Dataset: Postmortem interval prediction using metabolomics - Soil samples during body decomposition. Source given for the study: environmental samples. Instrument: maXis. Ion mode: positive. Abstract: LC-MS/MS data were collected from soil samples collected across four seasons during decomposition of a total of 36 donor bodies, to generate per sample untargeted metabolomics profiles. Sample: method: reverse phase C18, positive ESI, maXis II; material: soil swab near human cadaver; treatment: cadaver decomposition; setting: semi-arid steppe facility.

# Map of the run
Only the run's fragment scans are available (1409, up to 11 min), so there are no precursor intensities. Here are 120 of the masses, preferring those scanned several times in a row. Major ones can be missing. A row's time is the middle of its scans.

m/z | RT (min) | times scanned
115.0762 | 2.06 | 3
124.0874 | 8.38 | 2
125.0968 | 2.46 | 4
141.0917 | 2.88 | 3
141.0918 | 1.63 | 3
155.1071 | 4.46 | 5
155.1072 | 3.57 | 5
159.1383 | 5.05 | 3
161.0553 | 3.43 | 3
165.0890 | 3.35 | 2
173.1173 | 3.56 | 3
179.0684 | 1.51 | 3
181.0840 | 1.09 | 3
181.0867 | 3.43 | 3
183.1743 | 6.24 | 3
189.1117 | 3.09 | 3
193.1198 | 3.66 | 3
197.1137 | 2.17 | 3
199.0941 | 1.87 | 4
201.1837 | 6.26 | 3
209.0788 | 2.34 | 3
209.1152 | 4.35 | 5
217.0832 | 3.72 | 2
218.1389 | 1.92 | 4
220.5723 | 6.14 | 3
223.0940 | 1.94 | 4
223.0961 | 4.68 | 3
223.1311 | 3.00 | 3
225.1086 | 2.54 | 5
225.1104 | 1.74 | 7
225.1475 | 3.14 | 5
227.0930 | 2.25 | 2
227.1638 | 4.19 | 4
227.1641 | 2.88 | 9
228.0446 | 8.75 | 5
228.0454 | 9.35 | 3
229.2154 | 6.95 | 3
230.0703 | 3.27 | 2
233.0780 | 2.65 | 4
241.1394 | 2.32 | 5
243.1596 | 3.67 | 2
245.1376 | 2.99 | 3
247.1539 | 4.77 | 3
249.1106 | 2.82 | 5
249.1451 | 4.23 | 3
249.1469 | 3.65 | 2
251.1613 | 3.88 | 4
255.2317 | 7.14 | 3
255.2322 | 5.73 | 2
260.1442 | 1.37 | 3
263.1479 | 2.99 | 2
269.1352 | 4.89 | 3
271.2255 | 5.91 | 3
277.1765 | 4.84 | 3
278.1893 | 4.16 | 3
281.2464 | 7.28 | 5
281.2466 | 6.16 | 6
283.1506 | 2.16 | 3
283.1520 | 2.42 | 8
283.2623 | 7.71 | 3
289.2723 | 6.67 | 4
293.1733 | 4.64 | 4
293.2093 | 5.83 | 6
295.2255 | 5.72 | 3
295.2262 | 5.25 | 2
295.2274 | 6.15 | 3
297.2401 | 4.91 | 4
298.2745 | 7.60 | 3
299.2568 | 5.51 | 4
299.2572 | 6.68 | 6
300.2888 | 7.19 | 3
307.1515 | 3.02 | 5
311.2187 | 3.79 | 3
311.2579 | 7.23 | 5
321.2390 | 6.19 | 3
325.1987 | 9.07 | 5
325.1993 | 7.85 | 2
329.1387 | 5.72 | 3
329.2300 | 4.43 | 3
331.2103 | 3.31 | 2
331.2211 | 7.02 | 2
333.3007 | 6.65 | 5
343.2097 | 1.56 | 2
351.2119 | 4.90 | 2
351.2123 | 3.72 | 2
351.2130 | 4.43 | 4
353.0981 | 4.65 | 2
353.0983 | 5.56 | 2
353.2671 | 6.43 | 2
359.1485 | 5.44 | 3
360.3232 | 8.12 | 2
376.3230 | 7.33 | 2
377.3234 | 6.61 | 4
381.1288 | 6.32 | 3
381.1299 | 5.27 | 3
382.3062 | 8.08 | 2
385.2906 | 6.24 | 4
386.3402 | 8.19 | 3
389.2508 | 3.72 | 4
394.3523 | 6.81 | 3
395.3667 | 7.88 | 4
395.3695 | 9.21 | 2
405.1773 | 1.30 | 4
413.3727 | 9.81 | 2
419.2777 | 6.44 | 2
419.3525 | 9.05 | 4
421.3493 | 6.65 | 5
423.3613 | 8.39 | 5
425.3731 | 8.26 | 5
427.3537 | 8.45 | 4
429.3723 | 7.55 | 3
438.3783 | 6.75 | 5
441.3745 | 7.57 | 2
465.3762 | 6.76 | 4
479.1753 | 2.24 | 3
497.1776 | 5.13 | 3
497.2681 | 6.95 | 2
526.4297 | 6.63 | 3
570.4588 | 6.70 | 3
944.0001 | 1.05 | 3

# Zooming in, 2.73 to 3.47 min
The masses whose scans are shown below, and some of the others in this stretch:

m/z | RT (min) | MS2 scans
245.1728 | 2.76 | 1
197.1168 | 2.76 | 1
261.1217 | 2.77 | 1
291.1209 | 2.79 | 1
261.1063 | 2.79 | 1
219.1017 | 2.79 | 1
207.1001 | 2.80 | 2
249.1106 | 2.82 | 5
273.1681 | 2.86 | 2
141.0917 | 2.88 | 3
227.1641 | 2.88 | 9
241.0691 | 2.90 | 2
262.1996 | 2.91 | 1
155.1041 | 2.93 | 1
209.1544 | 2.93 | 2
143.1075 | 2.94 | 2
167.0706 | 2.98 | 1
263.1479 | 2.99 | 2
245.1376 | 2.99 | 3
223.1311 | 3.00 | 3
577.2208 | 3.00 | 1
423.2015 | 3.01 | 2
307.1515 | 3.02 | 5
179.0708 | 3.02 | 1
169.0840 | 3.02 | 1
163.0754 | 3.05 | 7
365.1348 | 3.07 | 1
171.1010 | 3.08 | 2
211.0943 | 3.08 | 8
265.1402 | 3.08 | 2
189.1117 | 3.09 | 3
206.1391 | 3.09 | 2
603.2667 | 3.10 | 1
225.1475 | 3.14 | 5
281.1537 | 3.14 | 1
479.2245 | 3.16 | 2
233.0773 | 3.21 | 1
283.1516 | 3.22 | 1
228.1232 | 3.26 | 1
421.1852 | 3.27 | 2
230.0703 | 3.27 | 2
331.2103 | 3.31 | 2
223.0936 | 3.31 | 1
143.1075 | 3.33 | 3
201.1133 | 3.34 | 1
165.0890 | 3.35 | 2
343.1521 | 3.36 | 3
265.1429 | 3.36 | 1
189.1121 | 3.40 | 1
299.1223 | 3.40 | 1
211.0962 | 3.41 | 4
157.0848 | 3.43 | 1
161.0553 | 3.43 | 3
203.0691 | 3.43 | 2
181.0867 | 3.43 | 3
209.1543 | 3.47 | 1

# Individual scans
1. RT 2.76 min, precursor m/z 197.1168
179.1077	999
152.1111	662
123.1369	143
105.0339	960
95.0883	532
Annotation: Composition C11H17O3+; not identified further. Confidence 0.93.
Fragment ions:
105.0339: C7H5O+
179.1077: C11H15O2+ loss of H2O

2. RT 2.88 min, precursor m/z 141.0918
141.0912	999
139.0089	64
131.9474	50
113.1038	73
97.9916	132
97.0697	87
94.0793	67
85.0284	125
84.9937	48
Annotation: Composition C8H13O2+; not identified further. This scan alone may not settle the call.

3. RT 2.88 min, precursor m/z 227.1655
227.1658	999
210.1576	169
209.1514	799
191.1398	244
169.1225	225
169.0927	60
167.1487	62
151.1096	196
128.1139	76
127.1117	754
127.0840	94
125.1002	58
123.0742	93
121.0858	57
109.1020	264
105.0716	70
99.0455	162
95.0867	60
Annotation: Best ion formula, uncertain: C13H23O3+. Confidence 0.63.
Fragment ions:
95.0867: C7H11+
99.0455: C5H7O2+
105.0716: C8H9+
109.1020: C8H13+
121.0858: C5H13O3+
127.1117: C8H15O+
169.1225: C10H17O2+ loss of C3H6O
209.1514: C13H21O2+ loss of H2O
227.1658: precursor

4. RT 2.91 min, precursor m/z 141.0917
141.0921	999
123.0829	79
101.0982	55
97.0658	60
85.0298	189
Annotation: Ion C8H13O2+, likely [M+H]+ of C8H12O2; structure open. Confidence 0.81.
Candidates for C8H12O2 [M+H]+, with the chance of each:
0.15 3-hydroxy-2-methyl-1-(2-methylcyclopropyl)prop-2-en-1-one, CC(=CO)C(=O)C1CC1C
0.06 2,3,6-trimethyl-2,3-dihydropyran-4-one, CC1=CC(=O)C(C)C(C)O1
0.04 2-ethyl-3,4-dihydro-2H-pyran-5-carbaldehyde, CCC1CCC(C=O)=CO1
0.75 something else
Fragment ions:
85.0298: C4H5O2+ loss of C4H8
97.0658: C6H9O+ loss of C2H4O
141.0921: precursor

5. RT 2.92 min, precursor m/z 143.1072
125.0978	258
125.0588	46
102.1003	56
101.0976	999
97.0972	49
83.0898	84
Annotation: Mass differences fit H2O to 125.0978, C2H2O to 101.0976. Tentative formulas, best first: C8H15O2+ 0.84. The first would be C8H14O2 as [M+H]+. Assuming C8H15O2+: fragments: 125.0978 C8H13O+, 101.0976 C6H13O+.

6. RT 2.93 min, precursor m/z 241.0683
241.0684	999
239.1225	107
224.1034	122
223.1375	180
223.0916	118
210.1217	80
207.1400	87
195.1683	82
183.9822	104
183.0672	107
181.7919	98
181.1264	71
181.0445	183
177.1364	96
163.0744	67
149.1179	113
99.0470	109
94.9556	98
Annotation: Best ion formula, uncertain: C9H14NaO6+. This scan alone may not settle the call.

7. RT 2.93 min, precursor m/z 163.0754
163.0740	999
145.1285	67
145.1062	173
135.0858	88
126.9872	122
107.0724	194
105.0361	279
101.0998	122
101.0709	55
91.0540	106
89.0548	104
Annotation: Best ion formula, uncertain: C10H11O2+. This scan alone may not settle the call.

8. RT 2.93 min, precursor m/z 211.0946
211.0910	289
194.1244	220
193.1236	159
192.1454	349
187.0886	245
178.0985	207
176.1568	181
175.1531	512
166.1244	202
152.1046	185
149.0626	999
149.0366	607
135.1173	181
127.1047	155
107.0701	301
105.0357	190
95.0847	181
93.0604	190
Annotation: Composition C11H15O4+; not identified further. This scan alone may not settle the call. Much of the strong signal is not assigned to this ion.

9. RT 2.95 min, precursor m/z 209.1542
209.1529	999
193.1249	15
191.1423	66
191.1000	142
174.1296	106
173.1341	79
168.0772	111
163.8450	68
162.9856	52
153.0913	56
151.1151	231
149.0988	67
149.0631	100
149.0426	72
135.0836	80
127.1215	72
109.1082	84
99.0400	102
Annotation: Best ion formula, uncertain: C13H21O2+. This scan alone may not settle the call.

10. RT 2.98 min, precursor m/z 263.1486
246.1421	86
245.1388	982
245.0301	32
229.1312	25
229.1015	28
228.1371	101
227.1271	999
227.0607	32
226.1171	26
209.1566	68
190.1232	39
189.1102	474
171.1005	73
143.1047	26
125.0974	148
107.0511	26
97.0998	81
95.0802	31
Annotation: Ion C12H23O6+, likely [M+H]+ of C12H22O6; structure open. Confidence 0.98. Likely class: Hydroxy acids and derivatives.
Fragment ions:
97.0998: C7H13+
125.0974: C8H13O+
171.1005: C9H15O3+ loss of C3H8O3
189.1102: C9H17O4+ loss of C3H6O2
227.1271: C12H19O4+ loss of 2 H2O
245.1388: C12H21O5+ loss of H2O

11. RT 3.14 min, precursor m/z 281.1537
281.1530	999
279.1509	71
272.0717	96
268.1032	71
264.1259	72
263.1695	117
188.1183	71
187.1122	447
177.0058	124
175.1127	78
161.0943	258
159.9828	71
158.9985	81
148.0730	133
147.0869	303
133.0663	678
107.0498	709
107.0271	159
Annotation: Best ion formula, uncertain: C19H21O2+. Confidence 0.60.
Fragment ions:
107.0498: C7H7O+
133.0663: C9H9O+
161.0943: C11H13O+
175.1127: C12H15O+
187.1122: C13H15O+ loss of C6H6O
281.1530: precursor

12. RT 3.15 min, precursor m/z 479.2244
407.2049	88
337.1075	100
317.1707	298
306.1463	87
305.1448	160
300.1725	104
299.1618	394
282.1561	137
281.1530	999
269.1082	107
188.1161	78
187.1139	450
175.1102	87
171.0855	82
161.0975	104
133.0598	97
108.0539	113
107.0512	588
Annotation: Tentatively OCC1OC(OC(CCc2ccc(O)cc2)CC(O)CCc2ccc(O)cc2)C(O)C(O)C1O or a related isomer (C25H34O9, [M+H]+). Confidence 0.51.
Candidates for C25H34O9 [M+H]+, with the chance of each:
0.32 OCC1OC(OC(CCc2ccc(O)cc2)CC(O)CCc2ccc(O)cc2)C(O)C(O)C1O
0.04 OCC1OC(OC(CCc2ccc(O)cc2)C(O)CCCc2ccc(O)cc2)C(O)C(O)C1O
0.64 something else
Fragment ions:
161.0975: C11H13O+
175.1102: C12H15O+
187.1139: C13H15O+
281.1530: C19H21O2+
299.1618: C19H23O3+
407.2049: C22H31O7+ loss of C3H4O2

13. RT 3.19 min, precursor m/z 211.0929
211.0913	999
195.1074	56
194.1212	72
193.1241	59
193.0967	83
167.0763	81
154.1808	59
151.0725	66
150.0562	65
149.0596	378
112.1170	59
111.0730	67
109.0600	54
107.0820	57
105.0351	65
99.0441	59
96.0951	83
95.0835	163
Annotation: Best ion formula, uncertain: C9H16NaO4+.

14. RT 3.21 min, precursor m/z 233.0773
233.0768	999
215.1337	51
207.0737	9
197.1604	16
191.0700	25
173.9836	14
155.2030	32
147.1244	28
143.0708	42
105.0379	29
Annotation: Best ion formula, uncertain: C11H14NaO4+. This ion alone may not settle the call.

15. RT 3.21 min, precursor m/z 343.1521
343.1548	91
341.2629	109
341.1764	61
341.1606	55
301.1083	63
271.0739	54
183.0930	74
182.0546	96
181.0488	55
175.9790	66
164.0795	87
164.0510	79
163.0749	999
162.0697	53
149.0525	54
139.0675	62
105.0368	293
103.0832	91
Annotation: Tentatively Di(propylene glycol) dibenzoate, CC(COCC(C)OC(=O)c1ccccc1)OC(=O)c1ccccc1 (C20H22O5, [M+H]+). Confidence 0.52.
Candidates for C20H22O5 [M+H]+, with the chance of each:
0.52 Di(propylene glycol) dibenzoate, CC(COCC(C)OC(=O)c1ccccc1)OC(=O)c1ccccc1
0.08 2-(2-benzoyloxypropoxy)propyl benzoate, CC(COC(=O)c1ccccc1)OCC(C)OC(=O)c1ccccc1
0.06 3-(3-benzoyloxypropoxy)propyl benzoate, O=C(OCCCOCCCOC(=O)c1ccccc1)c1ccccc1
0.34 something else
Fragment ions:
163.0749: C10H11O2+
181.0488: C9H9O4+
301.1083: C17H17O5+ loss of C3H6
343.1548: precursor

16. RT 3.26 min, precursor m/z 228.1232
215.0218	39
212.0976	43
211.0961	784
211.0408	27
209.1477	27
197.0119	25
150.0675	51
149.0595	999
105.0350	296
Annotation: Likely 2-(2-Hydroxyethoxy)ethyl benzoate, O=C(OCCOCCO)c1ccccc1 (C11H14O4, [M+NH4]+). Confidence 0.79. Likely class: Benzene and substituted derivatives.
Candidates for C11H14O4 [M+NH4]+, with the chance of each:
0.79 2-(2-Hydroxyethoxy)ethyl benzoate, O=C(OCCOCCO)c1ccccc1
0.21 something else
Fragment ions:
105.0350: C7H5O+ benzoyl
149.0595: C9H9O2+
211.0961: C11H15O4+ loss of NH3

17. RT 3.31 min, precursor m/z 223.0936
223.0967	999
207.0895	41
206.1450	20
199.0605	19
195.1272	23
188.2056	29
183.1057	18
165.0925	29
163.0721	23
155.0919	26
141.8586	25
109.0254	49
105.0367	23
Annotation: Composition C10H16NaO4+; not identified further. This ion alone may not settle the call.

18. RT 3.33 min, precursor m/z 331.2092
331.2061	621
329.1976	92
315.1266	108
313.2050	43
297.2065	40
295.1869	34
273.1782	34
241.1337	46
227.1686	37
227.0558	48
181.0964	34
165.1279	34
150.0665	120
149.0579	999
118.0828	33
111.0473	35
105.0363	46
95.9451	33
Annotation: Ion C15H32NaO6+, likely [M+Na]+ of C15H32O6; structure open. Confidence 0.84. Likely class: Organooxygen compounds. This ion alone may not settle the call.

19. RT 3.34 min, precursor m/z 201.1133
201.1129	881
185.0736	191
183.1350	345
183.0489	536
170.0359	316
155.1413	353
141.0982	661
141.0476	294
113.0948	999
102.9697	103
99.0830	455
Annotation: Composition C10H17O4+; not identified further. This scan alone may not settle the call.

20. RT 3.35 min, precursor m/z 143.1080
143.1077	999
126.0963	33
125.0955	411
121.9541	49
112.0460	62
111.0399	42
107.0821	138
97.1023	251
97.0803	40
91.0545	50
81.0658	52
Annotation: Ion C8H15O2+, likely [M+H]+ of C8H14O2; structure open. Confidence 0.88. Likely class: Lactones. This scan alone may not settle the call.
Candidates for C8H14O2 [M+H]+, with the chance of each:
0.31 CCCC1CCCC(=O)O1
0.10 gamma-Octanolactone, CCCCC1CCC(=O)O1
0.59 something else
Fragment ions:
91.0545: C7H7+
97.1023: C7H13+ loss of CH2O2
125.0955: C8H13O+ loss of H2O
143.1077: precursor

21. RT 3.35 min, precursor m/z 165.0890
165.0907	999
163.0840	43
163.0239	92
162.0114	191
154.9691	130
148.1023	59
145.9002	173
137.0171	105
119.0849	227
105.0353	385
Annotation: Best ion formula, uncertain: C10H13O2+. This scan alone may not settle the call.

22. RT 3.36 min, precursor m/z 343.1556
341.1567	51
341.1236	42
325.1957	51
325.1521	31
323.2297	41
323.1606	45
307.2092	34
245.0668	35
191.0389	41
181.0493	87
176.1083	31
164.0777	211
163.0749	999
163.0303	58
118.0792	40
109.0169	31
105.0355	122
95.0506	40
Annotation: Tentatively Di(propylene glycol) dibenzoate, CC(COCC(C)OC(=O)c1ccccc1)OC(=O)c1ccccc1 (C20H22O5, [M+H]+). Confidence 0.53.
Candidates for C20H22O5 [M+H]+, with the chance of each:
0.53 Di(propylene glycol) dibenzoate, CC(COCC(C)OC(=O)c1ccccc1)OC(=O)c1ccccc1
0.04 2-(2-benzoyloxypropoxy)propyl benzoate, CC(COC(=O)c1ccccc1)OCC(C)OC(=O)c1ccccc1
0.43 something else
Fragment ions:
95.0506: C6H7O+
163.0749: C10H11O2+
181.0493: C9H9O4+

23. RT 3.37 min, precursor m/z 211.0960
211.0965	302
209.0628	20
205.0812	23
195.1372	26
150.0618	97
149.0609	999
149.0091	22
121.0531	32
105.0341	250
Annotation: Likely 2-(2-Hydroxyethoxy)ethyl benzoate, O=C(OCCOCCO)c1ccccc1 (C11H14O4, [M+H]+). Confidence 0.75. Likely class: Benzene and substituted derivatives. This scan alone may not settle the call.
Candidates for C11H14O4 [M+H]+, with the chance of each:
0.75 2-(2-Hydroxyethoxy)ethyl benzoate, O=C(OCCOCCO)c1ccccc1
0.25 something else
Fragment ions:
105.0341: C7H5O+ benzoyl
149.0609: C9H9O2+ loss of C2H6O2
211.0965: precursor

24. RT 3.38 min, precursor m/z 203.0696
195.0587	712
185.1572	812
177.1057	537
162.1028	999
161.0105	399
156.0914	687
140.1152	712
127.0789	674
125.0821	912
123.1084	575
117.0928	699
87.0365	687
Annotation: Best ion formula, uncertain: C10H12NaO3+. This ion alone may not settle the call. Much of the strong signal is not assigned to this ion.

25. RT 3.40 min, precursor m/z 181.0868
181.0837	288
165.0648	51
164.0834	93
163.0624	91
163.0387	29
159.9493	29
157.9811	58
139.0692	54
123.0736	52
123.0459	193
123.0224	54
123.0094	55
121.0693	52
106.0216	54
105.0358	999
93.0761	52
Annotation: Composition C10H13O3+; not identified further. This scan alone may not settle the call. Much of the strong signal is not assigned to this ion.

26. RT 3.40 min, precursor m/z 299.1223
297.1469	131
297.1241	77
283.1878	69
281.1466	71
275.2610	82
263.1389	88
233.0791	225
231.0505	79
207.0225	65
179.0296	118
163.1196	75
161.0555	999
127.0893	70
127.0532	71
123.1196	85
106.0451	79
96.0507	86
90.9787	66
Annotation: Unknown.

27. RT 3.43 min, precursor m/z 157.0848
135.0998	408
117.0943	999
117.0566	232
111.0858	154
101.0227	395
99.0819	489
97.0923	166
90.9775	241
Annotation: Best ion formula, uncertain: C8H13O3+. This scan alone may not settle the call. Much of the strong signal is not assigned to this ion.

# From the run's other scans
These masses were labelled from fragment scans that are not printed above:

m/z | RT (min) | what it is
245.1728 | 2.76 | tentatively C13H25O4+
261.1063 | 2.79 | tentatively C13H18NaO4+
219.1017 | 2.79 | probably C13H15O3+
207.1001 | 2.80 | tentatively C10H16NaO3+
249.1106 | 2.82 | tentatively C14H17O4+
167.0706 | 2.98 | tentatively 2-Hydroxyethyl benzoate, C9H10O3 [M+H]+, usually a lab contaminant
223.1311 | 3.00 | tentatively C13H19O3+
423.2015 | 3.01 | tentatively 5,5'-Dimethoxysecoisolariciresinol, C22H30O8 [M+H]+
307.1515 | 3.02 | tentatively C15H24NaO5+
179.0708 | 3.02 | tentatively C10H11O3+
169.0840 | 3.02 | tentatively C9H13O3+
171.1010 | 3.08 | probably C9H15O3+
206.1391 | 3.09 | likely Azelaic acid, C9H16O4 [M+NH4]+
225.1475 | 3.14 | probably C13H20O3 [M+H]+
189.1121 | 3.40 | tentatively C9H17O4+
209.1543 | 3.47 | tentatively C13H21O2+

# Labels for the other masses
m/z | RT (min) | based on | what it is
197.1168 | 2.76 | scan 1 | C11H17O3+
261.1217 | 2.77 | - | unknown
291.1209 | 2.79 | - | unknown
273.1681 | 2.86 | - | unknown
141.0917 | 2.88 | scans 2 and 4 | probably C8H12O2 [M+H]+
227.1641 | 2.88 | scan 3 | tentatively C13H23O3+
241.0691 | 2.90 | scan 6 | tentatively C9H14NaO6+
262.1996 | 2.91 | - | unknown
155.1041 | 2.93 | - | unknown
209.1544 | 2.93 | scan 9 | tentatively C13H21O2+
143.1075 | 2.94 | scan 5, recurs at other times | unknown (perhaps background, or a peak's tail)
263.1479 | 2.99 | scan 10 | probably C12H22O6 [M+H]+
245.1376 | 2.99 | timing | probably [M+H-H2O]+ of the molecule that gives 263.1479 (C12H22O6)
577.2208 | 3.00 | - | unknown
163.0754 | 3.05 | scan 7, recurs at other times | tentatively C10H11O2+ (perhaps background, or a peak's tail)
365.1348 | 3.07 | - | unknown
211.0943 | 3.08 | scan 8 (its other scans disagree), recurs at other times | probably C11H15O4+ (the spectrum may be mixed) (perhaps background, or a peak's tail)
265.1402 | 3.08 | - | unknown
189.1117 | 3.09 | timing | probably [M+H]+ of the molecule that gives 206.1391 (likely Azelaic acid)
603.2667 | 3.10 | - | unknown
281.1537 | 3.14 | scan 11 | tentatively C19H21O2+
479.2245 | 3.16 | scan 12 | tentatively OCC1OC(OC(CCc2ccc(O)cc2)CC(O)CCc2ccc(O)cc2)C(O)C(O)C1O or an isomer, C25H34O9 [M+H]+
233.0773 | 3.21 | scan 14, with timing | probably [M+Na]+ of the molecule that gives 228.1232 (likely 2-(2-Hydroxyethoxy)ethyl benzoate), usually a lab contaminant
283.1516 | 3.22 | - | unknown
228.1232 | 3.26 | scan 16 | likely 2-(2-Hydroxyethoxy)ethyl benzoate, C11H14O4 [M+NH4]+, usually a lab contaminant
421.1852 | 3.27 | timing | probably [2M+H]+ of the molecule that gives 228.1232 (likely 2-(2-Hydroxyethoxy)ethyl benzoate), usually a lab contaminant
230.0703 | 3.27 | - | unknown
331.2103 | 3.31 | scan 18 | probably C15H32O6 [M+Na]+
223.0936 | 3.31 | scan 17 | probably C10H16NaO4+
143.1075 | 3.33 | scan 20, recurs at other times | probably C8H14O2 [M+H]+ (perhaps background, or a peak's tail)
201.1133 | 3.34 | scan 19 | probably C10H17O4+
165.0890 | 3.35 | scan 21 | tentatively C10H13O2+
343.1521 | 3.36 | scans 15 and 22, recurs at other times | tentatively Di(propylene glycol) dibenzoate, C20H22O5 [M+H]+, usually a lab contaminant (perhaps background, or a peak's tail)
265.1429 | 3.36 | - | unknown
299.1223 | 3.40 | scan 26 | unknown
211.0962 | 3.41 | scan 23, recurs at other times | likely 2-(2-Hydroxyethoxy)ethyl benzoate, C11H14O4 [M+H]+, usually a lab contaminant (perhaps background, or a peak's tail)
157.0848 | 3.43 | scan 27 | tentatively C8H13O3+ (the spectrum may be mixed)
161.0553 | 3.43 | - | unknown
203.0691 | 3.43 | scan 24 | tentatively C10H12NaO3+ (the spectrum may be mixed)
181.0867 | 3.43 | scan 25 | probably C10H13O3+ (the spectrum may be mixed)

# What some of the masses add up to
- At 2.99 min, 2 masses probably come from one molecule, C12H22O6: 263.1479 [M+H]+ and 245.1376 [M+H-H2O]+.
- At 3.09 min, 2 masses probably come from one molecule, likely Azelaic acid (C9H16O4): 206.1391 [M+NH4]+ and 189.1117 [M+H]+.
- At 3.26 min, 3 masses probably come from one molecule, likely 2-(2-Hydroxyethoxy)ethyl benzoate (C11H14O4), usually a lab contaminant: 228.1232 [M+NH4]+, 233.0773 [M+Na]+ and 421.1852 [2M+H]+.